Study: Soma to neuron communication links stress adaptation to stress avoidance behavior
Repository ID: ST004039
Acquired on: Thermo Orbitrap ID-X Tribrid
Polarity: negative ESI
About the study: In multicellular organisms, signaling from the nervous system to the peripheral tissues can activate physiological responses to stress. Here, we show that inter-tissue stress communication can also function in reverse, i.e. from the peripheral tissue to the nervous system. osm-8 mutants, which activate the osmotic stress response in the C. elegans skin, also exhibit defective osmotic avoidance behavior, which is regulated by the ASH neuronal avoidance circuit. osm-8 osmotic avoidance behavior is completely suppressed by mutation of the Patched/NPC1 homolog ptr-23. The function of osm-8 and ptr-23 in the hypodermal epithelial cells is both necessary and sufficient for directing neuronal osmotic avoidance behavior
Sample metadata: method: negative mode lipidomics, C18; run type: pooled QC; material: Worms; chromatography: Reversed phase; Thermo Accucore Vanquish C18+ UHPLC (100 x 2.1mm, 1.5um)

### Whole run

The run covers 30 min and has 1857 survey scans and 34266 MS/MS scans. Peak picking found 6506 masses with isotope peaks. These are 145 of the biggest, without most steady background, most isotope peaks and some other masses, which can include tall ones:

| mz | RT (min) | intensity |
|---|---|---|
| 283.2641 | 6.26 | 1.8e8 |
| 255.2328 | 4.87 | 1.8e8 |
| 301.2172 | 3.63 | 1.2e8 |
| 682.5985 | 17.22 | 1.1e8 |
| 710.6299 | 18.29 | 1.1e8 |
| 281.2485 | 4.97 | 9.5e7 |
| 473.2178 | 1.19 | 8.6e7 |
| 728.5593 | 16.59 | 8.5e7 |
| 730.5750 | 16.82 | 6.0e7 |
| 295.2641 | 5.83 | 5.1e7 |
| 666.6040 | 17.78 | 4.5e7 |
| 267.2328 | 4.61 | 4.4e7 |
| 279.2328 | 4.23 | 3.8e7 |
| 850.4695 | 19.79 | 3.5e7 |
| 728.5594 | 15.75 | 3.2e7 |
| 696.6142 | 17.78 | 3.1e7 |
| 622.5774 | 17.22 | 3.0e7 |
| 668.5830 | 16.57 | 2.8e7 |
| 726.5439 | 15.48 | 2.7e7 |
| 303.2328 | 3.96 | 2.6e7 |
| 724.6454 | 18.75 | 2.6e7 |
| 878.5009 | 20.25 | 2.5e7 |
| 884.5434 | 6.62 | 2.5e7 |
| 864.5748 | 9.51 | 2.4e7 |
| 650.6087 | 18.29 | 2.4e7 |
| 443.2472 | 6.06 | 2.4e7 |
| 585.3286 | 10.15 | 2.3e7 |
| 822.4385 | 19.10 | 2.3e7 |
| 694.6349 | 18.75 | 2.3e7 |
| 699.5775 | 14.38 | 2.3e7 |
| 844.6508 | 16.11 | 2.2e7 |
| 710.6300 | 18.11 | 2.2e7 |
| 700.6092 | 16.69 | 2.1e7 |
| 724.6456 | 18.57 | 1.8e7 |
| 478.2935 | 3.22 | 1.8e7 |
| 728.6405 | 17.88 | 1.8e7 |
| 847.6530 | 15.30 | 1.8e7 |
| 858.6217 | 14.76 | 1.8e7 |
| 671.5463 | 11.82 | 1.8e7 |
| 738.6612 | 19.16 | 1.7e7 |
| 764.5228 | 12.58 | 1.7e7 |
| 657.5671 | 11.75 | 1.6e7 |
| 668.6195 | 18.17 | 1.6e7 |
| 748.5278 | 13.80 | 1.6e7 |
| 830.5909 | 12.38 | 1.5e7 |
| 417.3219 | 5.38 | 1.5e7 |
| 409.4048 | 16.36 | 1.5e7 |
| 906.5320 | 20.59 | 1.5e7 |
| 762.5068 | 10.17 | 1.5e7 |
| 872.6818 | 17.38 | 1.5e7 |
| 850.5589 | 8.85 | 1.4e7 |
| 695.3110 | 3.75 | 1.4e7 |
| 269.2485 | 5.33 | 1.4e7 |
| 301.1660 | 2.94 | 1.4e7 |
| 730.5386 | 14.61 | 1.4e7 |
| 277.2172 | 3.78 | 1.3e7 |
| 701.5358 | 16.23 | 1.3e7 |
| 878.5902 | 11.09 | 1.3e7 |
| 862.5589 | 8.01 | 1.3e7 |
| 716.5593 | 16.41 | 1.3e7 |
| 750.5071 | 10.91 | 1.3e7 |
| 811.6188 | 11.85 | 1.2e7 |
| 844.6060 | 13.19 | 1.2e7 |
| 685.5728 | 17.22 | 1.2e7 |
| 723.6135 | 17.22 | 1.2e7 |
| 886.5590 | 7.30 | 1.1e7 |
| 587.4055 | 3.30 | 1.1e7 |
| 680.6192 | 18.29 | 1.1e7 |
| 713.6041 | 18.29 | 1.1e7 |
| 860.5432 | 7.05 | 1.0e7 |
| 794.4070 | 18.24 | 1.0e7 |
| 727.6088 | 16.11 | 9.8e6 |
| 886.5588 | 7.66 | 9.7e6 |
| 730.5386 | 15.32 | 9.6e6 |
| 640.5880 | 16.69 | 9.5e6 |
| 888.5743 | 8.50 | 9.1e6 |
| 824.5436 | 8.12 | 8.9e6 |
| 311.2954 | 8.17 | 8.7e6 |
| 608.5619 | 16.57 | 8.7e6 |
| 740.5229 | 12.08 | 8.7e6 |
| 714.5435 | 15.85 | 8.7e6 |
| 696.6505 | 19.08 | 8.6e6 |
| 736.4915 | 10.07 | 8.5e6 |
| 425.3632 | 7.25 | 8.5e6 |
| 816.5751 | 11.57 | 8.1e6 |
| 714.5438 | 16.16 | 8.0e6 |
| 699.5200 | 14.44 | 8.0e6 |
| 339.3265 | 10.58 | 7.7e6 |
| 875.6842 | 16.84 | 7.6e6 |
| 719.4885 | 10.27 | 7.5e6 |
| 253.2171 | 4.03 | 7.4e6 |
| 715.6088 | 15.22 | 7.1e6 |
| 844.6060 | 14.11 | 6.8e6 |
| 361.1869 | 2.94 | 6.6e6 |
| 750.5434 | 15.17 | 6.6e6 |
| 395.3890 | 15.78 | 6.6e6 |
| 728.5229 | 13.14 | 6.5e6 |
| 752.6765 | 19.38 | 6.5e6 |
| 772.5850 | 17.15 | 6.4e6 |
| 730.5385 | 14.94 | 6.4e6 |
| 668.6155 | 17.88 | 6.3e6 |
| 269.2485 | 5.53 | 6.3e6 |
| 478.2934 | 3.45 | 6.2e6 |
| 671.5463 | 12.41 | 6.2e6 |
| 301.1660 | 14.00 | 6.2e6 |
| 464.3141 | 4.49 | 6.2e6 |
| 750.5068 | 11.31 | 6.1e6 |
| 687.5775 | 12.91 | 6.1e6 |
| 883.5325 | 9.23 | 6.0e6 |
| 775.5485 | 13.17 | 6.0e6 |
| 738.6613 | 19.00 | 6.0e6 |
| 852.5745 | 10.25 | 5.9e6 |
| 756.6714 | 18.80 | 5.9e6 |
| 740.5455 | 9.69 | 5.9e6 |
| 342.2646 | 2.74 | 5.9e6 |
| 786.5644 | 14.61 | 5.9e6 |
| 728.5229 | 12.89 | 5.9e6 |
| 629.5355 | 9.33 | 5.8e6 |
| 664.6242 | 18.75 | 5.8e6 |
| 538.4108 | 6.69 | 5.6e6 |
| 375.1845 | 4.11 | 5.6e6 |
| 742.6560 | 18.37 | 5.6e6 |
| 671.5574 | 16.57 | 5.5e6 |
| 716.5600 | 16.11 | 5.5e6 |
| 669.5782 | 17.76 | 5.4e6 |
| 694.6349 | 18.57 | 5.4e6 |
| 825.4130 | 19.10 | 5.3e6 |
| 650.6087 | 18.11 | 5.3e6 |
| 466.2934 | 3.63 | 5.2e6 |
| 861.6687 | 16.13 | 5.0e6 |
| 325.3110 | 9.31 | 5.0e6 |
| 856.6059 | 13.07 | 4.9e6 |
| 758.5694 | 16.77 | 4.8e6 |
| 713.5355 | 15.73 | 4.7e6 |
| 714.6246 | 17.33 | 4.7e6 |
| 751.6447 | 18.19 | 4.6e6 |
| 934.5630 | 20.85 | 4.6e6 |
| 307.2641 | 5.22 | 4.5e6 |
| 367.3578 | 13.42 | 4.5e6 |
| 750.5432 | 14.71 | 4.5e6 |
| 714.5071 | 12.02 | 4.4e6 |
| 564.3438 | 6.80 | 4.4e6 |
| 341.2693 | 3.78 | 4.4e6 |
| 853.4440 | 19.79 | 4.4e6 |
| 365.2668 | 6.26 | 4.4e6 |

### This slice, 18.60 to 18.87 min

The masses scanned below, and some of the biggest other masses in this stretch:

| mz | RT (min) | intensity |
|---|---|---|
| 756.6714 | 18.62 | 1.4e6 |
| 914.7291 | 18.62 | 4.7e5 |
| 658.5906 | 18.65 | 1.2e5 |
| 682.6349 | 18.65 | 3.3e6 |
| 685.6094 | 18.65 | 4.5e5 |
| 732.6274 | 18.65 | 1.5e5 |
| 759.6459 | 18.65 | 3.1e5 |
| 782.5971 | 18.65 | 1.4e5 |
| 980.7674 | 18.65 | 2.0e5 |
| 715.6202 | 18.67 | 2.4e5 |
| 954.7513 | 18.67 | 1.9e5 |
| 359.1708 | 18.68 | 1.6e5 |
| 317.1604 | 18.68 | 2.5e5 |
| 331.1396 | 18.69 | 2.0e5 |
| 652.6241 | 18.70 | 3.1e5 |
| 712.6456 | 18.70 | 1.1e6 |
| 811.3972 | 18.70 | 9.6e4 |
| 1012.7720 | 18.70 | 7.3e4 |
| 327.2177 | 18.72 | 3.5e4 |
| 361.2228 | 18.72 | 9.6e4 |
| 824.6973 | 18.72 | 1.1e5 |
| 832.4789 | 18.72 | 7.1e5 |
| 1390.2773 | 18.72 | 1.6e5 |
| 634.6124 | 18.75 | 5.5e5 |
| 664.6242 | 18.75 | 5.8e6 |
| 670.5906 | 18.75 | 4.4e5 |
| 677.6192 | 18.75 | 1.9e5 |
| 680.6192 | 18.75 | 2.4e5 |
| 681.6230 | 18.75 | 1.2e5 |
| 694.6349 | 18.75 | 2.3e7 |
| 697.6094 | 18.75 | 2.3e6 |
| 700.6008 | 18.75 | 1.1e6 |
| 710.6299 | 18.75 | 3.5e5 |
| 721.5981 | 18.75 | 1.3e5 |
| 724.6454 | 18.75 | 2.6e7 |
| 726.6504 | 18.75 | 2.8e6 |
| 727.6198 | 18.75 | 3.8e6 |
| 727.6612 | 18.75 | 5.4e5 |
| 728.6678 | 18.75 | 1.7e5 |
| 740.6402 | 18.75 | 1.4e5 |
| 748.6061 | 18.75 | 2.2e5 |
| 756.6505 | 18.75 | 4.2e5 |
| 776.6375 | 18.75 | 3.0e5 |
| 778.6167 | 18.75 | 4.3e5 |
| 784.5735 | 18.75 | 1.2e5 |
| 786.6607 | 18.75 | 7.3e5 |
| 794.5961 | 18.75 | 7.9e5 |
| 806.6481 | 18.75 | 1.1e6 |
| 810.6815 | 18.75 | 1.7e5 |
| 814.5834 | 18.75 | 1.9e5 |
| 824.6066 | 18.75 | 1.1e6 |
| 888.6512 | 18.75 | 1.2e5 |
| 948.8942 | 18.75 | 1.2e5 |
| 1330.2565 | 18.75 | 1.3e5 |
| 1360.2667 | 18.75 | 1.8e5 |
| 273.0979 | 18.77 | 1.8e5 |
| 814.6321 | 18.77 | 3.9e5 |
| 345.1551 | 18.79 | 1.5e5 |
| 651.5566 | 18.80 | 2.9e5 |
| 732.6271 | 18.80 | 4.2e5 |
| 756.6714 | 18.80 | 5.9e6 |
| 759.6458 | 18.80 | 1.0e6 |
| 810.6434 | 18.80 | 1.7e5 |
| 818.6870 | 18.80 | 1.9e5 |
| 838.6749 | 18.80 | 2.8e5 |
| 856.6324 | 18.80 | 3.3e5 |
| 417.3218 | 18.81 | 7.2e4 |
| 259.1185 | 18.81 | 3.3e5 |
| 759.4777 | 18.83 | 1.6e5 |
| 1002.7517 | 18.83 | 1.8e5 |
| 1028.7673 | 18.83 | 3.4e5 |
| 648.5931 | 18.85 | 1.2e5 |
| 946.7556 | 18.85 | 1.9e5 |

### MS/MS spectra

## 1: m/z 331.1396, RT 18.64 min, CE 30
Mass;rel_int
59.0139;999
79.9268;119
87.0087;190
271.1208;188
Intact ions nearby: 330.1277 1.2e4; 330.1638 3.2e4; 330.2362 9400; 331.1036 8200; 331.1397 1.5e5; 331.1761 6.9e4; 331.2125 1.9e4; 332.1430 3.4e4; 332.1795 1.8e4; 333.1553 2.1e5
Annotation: Composition C15H23O8-; not identified further. Confidence 0.99.
Fragment ions:
  59.0139 C2H3O2-
  87.0087 C3H3O3-

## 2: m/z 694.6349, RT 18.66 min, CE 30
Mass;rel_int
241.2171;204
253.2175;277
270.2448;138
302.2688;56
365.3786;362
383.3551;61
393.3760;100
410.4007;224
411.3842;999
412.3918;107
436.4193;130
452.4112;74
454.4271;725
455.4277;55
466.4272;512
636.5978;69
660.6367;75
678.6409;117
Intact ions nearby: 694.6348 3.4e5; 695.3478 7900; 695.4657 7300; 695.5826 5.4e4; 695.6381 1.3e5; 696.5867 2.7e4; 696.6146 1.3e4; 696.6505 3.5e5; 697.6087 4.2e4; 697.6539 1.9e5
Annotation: Composition C43H84NO5-; not identified further. Confidence 1.00.
Fragment ions:
  241.2171 C15H29O2-
  253.2175 C16H29O2-
  365.3786 C25H49O-
  410.4007 C26H52NO2-
  411.3842 C26H51O3-
  452.4112 C28H54NO3-
  454.4271 C28H56NO3-
  466.4272 C29H56NO3-

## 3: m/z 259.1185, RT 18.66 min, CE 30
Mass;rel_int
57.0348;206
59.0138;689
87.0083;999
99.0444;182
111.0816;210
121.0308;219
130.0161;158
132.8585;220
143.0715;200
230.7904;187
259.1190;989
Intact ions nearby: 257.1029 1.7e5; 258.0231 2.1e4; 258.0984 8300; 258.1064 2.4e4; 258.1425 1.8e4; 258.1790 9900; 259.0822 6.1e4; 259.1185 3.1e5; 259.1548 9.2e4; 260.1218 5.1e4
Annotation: Composition C12H19O6-; not identified further. Confidence 0.99.
Fragment ions:
  57.0348 C3H5O-
  59.0138 C2H3O2-
  87.0083 C3H3O3-
  99.0444 C5H7O2-
  111.0816 C7H11O-
  143.0715 C7H11O3-
  259.1190 precursor

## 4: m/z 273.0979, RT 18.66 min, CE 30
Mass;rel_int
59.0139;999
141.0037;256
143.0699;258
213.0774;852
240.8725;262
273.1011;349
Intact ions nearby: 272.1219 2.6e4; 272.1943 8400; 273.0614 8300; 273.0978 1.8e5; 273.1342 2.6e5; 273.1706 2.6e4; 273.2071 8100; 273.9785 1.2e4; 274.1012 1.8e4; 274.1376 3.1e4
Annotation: Composition C12H17O7-; not identified further. Confidence 0.90.
Fragment ions:
  59.0139 C2H3O2-
  213.0774 C10H13O5- (C2H4O2 lost)
  273.1011 precursor

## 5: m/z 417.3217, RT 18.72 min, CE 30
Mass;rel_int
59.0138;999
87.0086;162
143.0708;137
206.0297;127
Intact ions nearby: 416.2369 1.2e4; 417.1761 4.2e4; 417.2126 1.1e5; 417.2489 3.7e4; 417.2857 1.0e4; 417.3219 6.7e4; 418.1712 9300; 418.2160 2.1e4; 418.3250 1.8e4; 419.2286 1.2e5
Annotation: Composition C23H45O6-; not identified further. Confidence 0.95.
Fragment ions:
  59.0138 C2H3O2-
  87.0086 C3H3O3-
  143.0708 C7H11O3-

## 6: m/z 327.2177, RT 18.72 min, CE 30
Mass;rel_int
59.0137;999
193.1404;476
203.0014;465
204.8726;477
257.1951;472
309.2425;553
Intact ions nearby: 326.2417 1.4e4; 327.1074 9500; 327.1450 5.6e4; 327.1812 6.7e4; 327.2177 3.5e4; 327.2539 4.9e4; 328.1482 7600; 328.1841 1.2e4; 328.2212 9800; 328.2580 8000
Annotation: Ion formula probably C18H31O5-. Another ion of the same compound would help confirm this. The spectrum may be mixed.

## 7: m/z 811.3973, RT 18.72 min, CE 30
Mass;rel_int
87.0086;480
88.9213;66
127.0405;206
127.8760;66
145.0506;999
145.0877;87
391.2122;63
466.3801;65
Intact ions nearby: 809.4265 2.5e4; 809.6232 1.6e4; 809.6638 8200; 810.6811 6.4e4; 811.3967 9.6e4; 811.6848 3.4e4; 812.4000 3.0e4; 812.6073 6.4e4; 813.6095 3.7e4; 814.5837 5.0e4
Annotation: Unassigned. The spectrum may be mixed.

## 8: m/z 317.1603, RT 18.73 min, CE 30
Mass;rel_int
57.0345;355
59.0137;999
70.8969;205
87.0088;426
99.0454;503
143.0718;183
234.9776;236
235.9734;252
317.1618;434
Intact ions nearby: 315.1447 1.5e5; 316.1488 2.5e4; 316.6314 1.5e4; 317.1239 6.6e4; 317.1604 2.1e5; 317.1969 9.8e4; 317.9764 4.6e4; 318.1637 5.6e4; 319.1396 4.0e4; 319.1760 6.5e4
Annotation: Composition C15H25O7-; not identified further. Confidence 0.92.
Fragment ions:
  57.0345 C3H5O-
  59.0137 C2H3O2-
  87.0088 C3H3O3-
  99.0454 C5H7O2-
  143.0718 C7H11O3-
  317.1618 precursor

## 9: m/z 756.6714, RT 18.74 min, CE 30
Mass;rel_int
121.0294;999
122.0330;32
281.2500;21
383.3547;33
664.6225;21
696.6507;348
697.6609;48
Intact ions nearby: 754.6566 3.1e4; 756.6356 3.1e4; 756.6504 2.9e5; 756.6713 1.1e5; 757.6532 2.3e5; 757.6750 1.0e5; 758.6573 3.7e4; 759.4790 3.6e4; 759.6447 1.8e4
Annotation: Likely formula C43H87NO5 ([M+CH3COO]-, ion C45H90NO7-). Confidence 0.98. Likely class: Sphingolipids.
Fragment ions:
  121.0294 C7H5O2-
  696.6507 C43H86NO5- (C2H4O2 lost)

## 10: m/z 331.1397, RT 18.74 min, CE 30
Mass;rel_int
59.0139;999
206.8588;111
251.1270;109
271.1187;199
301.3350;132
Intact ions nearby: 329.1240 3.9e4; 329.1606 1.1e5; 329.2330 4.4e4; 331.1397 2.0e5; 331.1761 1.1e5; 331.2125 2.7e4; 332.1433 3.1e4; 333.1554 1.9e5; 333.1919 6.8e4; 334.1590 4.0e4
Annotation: Composition C15H23O8-; not identified further. Confidence 0.94.
Fragment ions:
  59.0139 C2H3O2-
  271.1187 C13H19O6- (C2H4O2 lost)

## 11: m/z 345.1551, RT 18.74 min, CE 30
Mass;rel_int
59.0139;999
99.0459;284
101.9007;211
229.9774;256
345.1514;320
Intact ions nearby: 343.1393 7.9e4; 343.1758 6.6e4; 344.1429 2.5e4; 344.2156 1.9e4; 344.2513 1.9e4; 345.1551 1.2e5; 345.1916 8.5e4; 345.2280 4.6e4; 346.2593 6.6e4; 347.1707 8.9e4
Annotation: Composition C16H25O8-; not identified further. Confidence 0.93.
Fragment ions:
  59.0139 C2H3O2-
  99.0459 C5H7O2-
  345.1514 precursor

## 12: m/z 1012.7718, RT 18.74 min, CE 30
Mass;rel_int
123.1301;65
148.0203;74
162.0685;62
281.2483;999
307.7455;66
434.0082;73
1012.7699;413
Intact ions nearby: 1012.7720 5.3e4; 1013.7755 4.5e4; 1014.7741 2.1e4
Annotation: Ion formula probably C61H107NO8P-. Confidence 0.51.
Chance of each structure for C61H108NO8P [M-H]-:
  CCCCC=CCCCCCCCCCCC=COCC(COP(=O)(O)OCCNC(=O)CCCC=CCC=CCC=CCC=CCCCCC)OC(=O)CCCCC=CCCCCCCCCCCC: 0.10
  CCCCCC=CCC=CCC=CCC=CCCCC(=O)NCCOP(=O)(O)OCC(COC=CCCCCCCCCC=CCCCCCC)OC(=O)CCCCC=CCCCCCCCCCCC: 0.04
  CCCCCC=CCC=CCC=CCC=CCCCC(=O)NCCOP(=O)(O)OCC(COC=CCCCCCCC=CCCCCCCCC)OC(=O)CCCCC=CCCCCCCCCCCC: 0.04
  not listed: 0.82
Fragment ions:
  281.2483 C18H33O2-
  1012.7699 precursor

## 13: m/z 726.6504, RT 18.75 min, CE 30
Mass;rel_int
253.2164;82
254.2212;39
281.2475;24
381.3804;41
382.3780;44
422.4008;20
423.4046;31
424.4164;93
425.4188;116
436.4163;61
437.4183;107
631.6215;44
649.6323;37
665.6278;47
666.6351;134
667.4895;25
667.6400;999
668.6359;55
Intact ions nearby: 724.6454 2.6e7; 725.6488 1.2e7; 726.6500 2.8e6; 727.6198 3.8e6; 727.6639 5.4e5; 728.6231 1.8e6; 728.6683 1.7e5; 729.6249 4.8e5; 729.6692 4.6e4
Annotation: Formula candidates: C46H84N3O3-, score 0.46.

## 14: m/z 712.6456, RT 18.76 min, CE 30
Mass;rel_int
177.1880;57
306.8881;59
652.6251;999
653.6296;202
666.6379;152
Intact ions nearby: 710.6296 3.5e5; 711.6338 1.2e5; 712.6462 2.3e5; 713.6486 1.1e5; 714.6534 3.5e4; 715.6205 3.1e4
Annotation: Composition C43H86NO6-; not identified further. Confidence 0.99. Likely class: Sphingolipids.
Fragment ions:
  652.6251 C41H82NO4- (C2H4O2 lost)

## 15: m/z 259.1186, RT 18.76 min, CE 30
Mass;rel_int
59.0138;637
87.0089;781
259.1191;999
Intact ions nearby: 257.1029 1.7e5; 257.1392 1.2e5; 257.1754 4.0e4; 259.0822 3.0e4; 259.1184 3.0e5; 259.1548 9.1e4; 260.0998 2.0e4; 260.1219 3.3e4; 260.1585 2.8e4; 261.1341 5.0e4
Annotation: Composition C12H19O6-; not identified further. Confidence 0.98.
Fragment ions:
  59.0138 C2H3O2-
  87.0089 C3H3O3-
  259.1191 precursor

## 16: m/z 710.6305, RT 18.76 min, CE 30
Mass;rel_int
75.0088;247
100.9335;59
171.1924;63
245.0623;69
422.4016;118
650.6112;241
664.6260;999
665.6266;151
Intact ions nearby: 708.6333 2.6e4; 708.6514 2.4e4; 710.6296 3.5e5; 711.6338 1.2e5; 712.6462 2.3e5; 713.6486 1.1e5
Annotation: Composition C43H84NO6-; not identified further. Confidence 1.00.
Fragment ions:
  75.0088 C2H3O3-
  664.6260 C42H82NO4- (CH2O2 lost)

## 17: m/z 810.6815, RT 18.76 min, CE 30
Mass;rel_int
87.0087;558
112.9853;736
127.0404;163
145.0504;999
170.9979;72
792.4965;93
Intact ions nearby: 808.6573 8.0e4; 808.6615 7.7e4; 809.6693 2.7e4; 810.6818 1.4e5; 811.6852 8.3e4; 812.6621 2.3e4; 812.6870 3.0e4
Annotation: Unknown.

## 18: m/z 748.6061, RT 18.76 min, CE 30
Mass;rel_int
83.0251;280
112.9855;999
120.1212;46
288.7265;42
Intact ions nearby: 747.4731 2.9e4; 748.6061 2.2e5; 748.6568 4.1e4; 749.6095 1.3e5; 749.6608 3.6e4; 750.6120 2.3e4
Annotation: Comes out with scan 2, and together they fit one molecule, C41H81NO3, as [M+CH3COO]- there and [M+CF3COO]- here. From this scan alone: Ion formula probably C43H83NNaO7-. Another ion of the same compound would help confirm this. Confidence 0.82.
Fragment ions:
  112.9855 C2H2NaO4-

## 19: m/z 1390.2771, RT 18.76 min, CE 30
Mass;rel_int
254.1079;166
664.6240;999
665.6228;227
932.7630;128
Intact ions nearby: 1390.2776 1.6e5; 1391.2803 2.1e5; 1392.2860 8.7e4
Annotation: Ion formula probably C86H169N2O10-. Another ion of the same compound would help confirm this. Much of the strong signal is not assigned to this ion.

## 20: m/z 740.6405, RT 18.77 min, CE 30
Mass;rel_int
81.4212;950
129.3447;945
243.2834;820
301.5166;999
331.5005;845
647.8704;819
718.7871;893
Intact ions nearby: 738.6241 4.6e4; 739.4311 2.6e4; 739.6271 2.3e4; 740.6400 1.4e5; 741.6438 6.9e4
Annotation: Ion formula probably C44H86NO7-. Another ion of the same compound would help confirm this. Much of the strong signal is not assigned to this ion.

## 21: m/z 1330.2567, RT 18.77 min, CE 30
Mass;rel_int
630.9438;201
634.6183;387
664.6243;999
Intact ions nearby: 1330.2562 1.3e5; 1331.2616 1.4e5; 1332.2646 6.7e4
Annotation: Comes out with scan 16, and the two masses fit one molecule, C42H83NO4, as [M+HCOO]- there and [2M-H]- here. The ion is then C84H165N2O8-.

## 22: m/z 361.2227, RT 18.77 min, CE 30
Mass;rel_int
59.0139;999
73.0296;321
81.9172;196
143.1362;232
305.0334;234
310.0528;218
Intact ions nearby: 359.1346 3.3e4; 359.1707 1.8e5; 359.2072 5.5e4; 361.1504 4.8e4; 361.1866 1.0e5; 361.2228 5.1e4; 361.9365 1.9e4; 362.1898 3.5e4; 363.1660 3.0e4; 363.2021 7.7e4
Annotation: Ion formula probably C18H33O7-. Confidence 0.75. The spectrum may be mixed.
Fragment ions:
  59.0139 C2H3O2-
  73.0296 C3H5O2-

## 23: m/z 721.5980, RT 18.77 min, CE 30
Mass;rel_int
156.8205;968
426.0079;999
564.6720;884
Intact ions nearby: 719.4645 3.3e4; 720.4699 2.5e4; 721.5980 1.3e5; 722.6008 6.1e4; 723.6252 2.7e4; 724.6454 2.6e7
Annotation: Ion formula probably C44H81O7-. A better scan would help confirm this. Much of the strong signal is not assigned to this ion.

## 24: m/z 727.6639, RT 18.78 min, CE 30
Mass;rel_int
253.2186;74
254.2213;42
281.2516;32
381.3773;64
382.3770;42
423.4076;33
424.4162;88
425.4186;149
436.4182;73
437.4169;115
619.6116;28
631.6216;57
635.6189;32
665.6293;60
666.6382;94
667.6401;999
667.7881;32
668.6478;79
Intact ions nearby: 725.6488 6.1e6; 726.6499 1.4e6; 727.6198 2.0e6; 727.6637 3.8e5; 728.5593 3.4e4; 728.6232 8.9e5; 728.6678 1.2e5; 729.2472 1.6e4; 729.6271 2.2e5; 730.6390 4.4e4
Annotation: Composition C44H88NO6-; not identified further. The selected precursor is its M+1 isotope peak. The spectrum may be mixed.

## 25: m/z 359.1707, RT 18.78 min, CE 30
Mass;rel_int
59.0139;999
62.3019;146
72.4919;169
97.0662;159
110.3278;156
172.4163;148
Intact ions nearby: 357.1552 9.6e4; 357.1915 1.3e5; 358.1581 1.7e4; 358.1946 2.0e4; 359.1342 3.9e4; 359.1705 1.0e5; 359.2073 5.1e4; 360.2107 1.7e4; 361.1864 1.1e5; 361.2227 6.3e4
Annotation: Composition C17H27O8-; not identified further. Confidence 0.92.
Fragment ions:
  59.0139 C2H3O2-
  97.0662 C6H9O-

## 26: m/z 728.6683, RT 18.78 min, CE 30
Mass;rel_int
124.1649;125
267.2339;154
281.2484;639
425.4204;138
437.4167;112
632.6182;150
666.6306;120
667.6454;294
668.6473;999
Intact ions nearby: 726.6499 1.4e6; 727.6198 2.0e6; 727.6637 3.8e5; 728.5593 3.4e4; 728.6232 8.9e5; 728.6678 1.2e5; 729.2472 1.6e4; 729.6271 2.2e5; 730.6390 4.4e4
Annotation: Formula candidates: C44H91NO4P-, score 0.30. Neutral losses: C2H4O2 to 668.6473. The spectrum may be mixed.

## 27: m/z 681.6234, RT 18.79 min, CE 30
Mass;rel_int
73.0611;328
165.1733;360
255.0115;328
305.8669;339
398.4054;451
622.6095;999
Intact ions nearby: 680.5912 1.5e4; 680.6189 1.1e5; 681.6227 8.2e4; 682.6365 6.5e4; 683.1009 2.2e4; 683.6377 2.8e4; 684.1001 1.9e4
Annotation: Ion formula probably C42H82NO5-. The selected precursor is its M+1 isotope peak.

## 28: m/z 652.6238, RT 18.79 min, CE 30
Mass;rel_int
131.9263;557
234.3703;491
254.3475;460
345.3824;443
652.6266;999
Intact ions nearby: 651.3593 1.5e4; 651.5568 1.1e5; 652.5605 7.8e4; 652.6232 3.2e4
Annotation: Elutes with scan 14, and together they fit one molecule, C41H83NO4, as [M+CH3COO]- there and [M-H]- here. That would make the ion C41H82NO4-.

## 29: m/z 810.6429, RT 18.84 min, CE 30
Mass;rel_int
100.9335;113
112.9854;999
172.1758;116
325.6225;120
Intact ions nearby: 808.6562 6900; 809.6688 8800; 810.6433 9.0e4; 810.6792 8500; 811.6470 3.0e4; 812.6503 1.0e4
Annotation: Comes out with scan 9, and together they fit one molecule, C43H87NO5, as [M+CH3COO]- there and [M+CF3COO]- here. Without that clue: Ion formula probably C45H89NNaO9-. Another ion of the same compound would help confirm this. Confidence 0.60.
Fragment ions:
  112.9854 C2H2NaO4-

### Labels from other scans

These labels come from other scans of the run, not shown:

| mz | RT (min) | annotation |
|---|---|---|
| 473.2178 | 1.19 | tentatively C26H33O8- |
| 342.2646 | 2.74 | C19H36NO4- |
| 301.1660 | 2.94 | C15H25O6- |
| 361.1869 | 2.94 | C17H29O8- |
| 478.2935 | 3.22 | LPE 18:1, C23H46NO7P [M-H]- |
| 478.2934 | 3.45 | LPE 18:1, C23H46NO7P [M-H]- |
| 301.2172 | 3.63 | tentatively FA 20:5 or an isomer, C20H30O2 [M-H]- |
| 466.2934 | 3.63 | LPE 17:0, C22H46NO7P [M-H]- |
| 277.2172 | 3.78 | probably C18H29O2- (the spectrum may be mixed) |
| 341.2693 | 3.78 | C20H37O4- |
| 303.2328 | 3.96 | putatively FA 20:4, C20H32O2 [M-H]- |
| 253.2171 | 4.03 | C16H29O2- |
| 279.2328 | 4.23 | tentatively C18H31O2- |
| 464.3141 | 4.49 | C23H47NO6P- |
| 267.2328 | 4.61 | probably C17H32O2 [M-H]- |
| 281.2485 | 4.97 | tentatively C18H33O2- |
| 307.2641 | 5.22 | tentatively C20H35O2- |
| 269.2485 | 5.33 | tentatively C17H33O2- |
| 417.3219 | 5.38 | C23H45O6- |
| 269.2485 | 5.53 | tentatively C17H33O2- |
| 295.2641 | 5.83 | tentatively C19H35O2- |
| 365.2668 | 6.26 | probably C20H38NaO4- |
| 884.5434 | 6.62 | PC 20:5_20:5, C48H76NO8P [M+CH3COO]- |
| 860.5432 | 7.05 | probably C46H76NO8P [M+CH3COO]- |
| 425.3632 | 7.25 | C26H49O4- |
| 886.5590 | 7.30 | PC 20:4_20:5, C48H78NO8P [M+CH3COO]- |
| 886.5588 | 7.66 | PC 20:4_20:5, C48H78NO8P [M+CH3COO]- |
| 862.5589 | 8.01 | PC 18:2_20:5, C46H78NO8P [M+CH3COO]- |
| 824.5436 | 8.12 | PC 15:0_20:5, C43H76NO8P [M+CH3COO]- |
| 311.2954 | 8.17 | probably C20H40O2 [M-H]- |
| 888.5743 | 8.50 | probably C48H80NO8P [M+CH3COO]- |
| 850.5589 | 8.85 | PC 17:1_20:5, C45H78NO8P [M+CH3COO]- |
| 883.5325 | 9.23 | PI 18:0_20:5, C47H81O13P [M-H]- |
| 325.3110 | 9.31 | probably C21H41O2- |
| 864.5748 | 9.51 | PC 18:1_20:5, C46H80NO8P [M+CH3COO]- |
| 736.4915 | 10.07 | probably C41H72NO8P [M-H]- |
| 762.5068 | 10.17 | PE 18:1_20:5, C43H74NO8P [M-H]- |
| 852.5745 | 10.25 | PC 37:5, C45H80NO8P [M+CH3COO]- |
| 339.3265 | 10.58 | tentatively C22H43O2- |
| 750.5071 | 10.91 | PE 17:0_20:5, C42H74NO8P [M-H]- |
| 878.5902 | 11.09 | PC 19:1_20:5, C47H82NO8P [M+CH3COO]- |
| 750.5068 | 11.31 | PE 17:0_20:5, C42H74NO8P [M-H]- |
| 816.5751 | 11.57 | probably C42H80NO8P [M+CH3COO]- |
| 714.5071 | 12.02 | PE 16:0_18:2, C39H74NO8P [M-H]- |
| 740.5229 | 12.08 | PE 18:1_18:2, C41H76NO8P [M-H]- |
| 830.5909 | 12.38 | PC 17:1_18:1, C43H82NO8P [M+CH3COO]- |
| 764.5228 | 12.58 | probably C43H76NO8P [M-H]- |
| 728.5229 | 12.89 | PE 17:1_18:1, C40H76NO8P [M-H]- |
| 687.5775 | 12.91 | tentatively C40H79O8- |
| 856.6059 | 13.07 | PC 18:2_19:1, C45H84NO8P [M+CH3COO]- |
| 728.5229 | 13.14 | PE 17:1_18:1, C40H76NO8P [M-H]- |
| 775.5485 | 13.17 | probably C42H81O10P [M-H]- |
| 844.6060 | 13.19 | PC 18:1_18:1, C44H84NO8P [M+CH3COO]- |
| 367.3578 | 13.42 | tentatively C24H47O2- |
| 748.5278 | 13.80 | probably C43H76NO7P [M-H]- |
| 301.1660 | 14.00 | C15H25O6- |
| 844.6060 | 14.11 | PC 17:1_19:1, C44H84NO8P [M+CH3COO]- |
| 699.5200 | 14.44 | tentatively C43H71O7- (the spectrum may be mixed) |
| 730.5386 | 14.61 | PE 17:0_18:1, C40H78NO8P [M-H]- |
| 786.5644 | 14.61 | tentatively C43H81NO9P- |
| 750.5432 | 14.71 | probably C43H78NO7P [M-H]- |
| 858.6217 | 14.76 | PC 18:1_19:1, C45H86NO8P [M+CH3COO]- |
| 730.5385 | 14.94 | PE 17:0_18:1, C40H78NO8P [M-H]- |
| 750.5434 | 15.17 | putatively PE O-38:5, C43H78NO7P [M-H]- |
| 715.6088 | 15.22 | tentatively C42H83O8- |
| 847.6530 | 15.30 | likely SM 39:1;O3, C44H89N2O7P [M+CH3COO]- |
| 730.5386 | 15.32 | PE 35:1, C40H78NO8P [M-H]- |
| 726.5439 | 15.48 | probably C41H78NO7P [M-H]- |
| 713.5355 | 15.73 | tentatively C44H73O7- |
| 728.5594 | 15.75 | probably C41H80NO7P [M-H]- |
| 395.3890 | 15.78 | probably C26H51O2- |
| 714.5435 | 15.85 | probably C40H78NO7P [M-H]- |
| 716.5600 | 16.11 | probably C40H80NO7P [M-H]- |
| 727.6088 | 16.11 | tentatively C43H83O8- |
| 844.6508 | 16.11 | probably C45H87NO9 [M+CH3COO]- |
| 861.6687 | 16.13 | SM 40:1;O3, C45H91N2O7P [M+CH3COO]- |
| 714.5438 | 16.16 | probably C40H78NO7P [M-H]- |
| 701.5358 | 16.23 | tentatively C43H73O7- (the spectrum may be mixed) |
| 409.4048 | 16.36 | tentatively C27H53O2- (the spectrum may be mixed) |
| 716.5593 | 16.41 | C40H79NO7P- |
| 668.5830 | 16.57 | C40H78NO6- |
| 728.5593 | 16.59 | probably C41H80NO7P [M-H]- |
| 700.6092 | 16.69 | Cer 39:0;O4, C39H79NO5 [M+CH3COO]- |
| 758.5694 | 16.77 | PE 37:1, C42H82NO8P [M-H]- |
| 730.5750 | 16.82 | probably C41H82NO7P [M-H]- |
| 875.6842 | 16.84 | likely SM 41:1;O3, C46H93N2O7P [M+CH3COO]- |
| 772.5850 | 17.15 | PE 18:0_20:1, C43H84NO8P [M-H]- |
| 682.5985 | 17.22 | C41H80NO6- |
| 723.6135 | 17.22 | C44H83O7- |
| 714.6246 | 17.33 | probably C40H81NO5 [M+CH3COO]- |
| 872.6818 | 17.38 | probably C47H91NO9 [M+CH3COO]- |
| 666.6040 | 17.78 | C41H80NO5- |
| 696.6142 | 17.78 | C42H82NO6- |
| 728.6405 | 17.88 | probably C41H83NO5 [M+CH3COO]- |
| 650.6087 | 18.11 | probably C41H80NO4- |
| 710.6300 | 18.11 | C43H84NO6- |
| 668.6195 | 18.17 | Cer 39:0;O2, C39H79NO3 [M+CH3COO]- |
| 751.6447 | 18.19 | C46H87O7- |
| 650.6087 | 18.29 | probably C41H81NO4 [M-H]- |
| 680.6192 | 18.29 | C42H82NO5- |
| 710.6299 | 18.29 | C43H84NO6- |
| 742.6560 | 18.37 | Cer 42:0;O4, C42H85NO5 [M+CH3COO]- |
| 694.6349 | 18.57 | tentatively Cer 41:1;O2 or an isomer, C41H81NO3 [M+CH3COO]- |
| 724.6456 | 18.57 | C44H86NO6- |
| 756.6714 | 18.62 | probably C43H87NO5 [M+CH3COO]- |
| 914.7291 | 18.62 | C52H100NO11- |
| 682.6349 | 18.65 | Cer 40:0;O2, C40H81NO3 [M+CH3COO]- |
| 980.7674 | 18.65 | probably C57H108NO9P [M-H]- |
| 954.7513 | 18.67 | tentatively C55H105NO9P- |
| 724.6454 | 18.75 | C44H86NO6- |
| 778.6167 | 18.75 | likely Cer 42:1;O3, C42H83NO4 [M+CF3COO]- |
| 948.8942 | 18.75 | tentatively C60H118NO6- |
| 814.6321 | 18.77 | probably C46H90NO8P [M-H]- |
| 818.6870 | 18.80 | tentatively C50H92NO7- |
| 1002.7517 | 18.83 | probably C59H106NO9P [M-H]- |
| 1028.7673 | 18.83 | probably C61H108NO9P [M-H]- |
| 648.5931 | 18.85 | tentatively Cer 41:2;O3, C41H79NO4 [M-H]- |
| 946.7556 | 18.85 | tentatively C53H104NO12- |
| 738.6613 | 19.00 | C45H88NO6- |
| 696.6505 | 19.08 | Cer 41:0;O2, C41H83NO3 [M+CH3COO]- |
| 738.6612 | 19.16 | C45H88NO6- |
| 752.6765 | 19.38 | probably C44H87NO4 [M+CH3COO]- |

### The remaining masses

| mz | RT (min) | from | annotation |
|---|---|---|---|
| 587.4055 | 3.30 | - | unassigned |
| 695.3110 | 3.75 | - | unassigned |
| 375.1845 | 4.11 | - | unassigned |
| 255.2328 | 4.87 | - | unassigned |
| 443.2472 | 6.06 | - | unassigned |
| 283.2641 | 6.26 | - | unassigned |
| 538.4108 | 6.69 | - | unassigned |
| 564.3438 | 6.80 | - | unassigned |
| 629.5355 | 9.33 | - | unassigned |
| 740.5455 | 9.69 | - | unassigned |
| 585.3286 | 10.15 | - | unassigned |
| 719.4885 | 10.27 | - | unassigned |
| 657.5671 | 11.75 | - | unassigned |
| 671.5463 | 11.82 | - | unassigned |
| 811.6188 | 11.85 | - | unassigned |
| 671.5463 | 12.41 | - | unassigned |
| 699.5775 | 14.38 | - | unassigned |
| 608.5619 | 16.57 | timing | probably [M-H]- of the molecule that gives 668.5830 (C38H75NO4) |
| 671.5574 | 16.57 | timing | probably [M+NO3]- of the molecule that gives 668.5830 (C38H75NO4) |
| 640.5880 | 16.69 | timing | probably [M-H]- of the molecule that gives 700.6092 (Cer 39:0;O4) |
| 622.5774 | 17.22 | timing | probably [M-H]- of the molecule that gives 682.5985 (C39H77NO4) |
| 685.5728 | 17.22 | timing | probably [M+NO3]- of the molecule that gives 682.5985 (C39H77NO4) |
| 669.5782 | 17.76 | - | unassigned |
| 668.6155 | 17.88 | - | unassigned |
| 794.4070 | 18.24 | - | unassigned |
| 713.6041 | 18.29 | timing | probably [M+NO3]- of the molecule that gives 650.6087 (C41H81NO4) |
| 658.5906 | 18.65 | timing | probably [M+Cl]- of the molecule that gives 682.6349 (Cer 40:0;O2) |
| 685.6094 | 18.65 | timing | probably [M+NO3]- of the molecule that gives 682.6349 (Cer 40:0;O2) |
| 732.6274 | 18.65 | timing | probably [M+Cl]- of the molecule that gives 756.6714 (C43H87NO5) |
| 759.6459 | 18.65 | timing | probably [M+NO3]- of the molecule that gives 756.6714 (C43H87NO5) |
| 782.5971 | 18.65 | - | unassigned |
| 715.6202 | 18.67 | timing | probably [M+NO3]- of the molecule that gives 712.6456 (C41H83NO4) |
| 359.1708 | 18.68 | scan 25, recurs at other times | C17H27O8- (perhaps background, or a peak's tail) |
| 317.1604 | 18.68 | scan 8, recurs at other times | C15H25O7- (perhaps background, or a peak's tail) |
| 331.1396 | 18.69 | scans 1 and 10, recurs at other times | C15H23O8- (perhaps background, or a peak's tail) |
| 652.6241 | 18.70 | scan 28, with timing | probably [M-H]- of the molecule that gives 712.6456 (C41H83NO4) |
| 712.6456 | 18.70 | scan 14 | C43H86NO6-, which with 652.6241 and 715.6202 fits [M+CH3COO]- of C41H83NO4 |
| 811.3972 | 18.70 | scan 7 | unassigned |
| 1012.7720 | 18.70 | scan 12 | tentatively C61H107NO8P- |
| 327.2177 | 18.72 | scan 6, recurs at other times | tentatively C18H31O5- (the spectrum may be mixed) (perhaps background, or a peak's tail) |
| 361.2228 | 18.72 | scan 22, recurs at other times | tentatively C18H33O7- (the spectrum may be mixed) (perhaps background, or a peak's tail) |
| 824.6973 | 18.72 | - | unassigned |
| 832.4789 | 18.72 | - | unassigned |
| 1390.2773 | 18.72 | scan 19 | tentatively C86H169N2O10- (the spectrum may be mixed) |
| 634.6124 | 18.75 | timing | probably [M-H]- of the molecule that gives 694.6349 (C41H81NO3) |
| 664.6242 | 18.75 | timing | probably [M-H]- of the molecule that gives 778.6167 (likely Cer 42:1;O3) |
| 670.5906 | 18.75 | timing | probably [M+Cl]- of the molecule that gives 694.6349 (C41H81NO3) |
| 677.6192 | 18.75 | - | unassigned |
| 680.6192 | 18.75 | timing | probably [M+HCOO]- of the molecule that gives 694.6349 (C41H81NO3) |
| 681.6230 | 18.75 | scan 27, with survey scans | probably an isotope peak of 680.6192 |
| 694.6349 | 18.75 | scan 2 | C43H84NO5-, which with 634.6124, 680.6192, 670.5906 and 697.6094 fits [M+CH3COO]- of C41H81NO3 |
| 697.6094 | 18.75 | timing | probably [M+NO3]- of the molecule that gives 694.6349 (C41H81NO3) |
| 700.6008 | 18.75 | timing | probably [M+Cl]- of the molecule that gives 778.6167 (likely Cer 42:1;O3) |
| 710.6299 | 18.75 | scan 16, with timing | probably [M+HCOO]- of the molecule that gives 778.6167 (likely Cer 42:1;O3) |
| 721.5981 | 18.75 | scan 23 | tentatively C44H81O7- (the spectrum may be mixed) |
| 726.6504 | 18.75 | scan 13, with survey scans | probably an isotope peak of 724.6454 |
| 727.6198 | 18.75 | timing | probably [M+NO3]- of the molecule that gives 778.6167 (likely Cer 42:1;O3) |
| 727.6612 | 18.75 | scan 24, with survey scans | probably an isotope peak of 724.6454 |
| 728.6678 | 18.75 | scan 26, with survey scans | probably an isotope peak of 724.6454 |
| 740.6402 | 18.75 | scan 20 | tentatively C44H86NO7- (the spectrum may be mixed) |
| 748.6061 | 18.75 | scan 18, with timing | tentatively C43H83NNaO7-, though it may just be [M+CF3COO]- of the molecule that gives 694.6349 (C41H81NO3) |
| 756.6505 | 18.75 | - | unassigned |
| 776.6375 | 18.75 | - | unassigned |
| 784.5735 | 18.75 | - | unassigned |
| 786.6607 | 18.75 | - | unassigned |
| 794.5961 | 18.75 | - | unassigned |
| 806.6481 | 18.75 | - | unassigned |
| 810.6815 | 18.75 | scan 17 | unassigned |
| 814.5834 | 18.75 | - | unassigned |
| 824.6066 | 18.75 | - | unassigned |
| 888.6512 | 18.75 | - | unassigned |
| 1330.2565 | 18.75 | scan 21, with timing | probably [2M-H]- of the molecule that gives 778.6167 (likely Cer 42:1;O3) |
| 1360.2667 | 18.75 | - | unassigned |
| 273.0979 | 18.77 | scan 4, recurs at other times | C12H17O7- (perhaps background, or a peak's tail) |
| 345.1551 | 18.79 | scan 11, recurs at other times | C16H25O8- (perhaps background, or a peak's tail) |
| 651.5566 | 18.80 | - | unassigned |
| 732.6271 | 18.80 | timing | probably [M+Cl]- of the molecule that gives 756.6714 (C43H87NO5) |
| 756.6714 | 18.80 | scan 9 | probably C43H87NO5 [M+CH3COO]- |
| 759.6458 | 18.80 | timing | probably [M+NO3]- of the molecule that gives 756.6714 (C43H87NO5) |
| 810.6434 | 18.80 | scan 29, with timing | tentatively C45H89NNaO9-, though it may just be [M+CF3COO]- of the molecule that gives 756.6714 (C43H87NO5) |
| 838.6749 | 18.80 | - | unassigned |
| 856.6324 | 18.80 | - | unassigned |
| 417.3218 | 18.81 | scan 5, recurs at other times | C23H45O6- (perhaps background, or a peak's tail) |
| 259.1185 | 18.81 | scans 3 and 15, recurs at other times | C12H19O6- (perhaps background, or a peak's tail) |
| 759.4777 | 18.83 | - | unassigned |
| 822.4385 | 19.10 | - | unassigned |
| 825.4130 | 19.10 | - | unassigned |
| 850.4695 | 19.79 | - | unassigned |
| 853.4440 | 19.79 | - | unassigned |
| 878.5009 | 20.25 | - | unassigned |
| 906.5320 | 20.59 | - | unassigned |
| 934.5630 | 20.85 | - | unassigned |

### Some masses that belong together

- At 16.57 min, 3 masses probably come from one molecule, C38H75NO4: 668.5830 [M+CH3COO]-, 608.5619 [M-H]- and 671.5574 [M+NO3]-.
- At 16.69 min, 2 masses probably come from one molecule, Cer 39:0;O4 (C39H79NO5): 700.6092 [M+CH3COO]- and 640.5880 [M-H]-.
- At 17.22 min, 3 masses probably come from one molecule, C39H77NO4: 682.5985 [M+CH3COO]-, 622.5774 [M-H]- and 685.5728 [M+NO3]-.
- At 18.29 min, 2 masses probably come from one molecule, C41H81NO4: 650.6087 [M-H]- and 713.6041 [M+NO3]-.
- At 18.62 min, 3 masses probably come from one molecule, C43H87NO5: 756.6714 [M+CH3COO]-, 732.6274 [M+Cl]- and 759.6459 [M+NO3]-.
- At 18.65 min, 3 masses probably come from one molecule, Cer 40:0;O2 (C40H81NO3): 682.6349 [M+CH3COO]-, 658.5906 [M+Cl]- and 685.6094 [M+NO3]-.
- At 18.70 min, 3 masses probably come from one molecule, C41H83NO4: 712.6456 [M+CH3COO]-, 652.6241 [M-H]- and 715.6202 [M+NO3]-.
- At 18.75 min, 6 masses probably come from one molecule, likely Cer 42:1;O3 (C42H83NO4): 778.6167 [M+CF3COO]-, 664.6242 [M-H]-, 710.6299 [M+HCOO]-, 700.6008 [M+Cl]-, 727.6198 [M+NO3]- and 1330.2565 [2M-H]-.
- At 18.75 min, 5 masses probably come from one molecule, C41H81NO3: 694.6349 [M+CH3COO]-, 634.6124 [M-H]-, 680.6192 [M+HCOO]-, 670.5906 [M+Cl]- and 697.6094 [M+NO3]-.
- At 18.80 min, 3 masses probably come from one molecule, C43H87NO5: 756.6714 [M+CH3COO]-, 732.6271 [M+Cl]- and 759.6458 [M+NO3]-.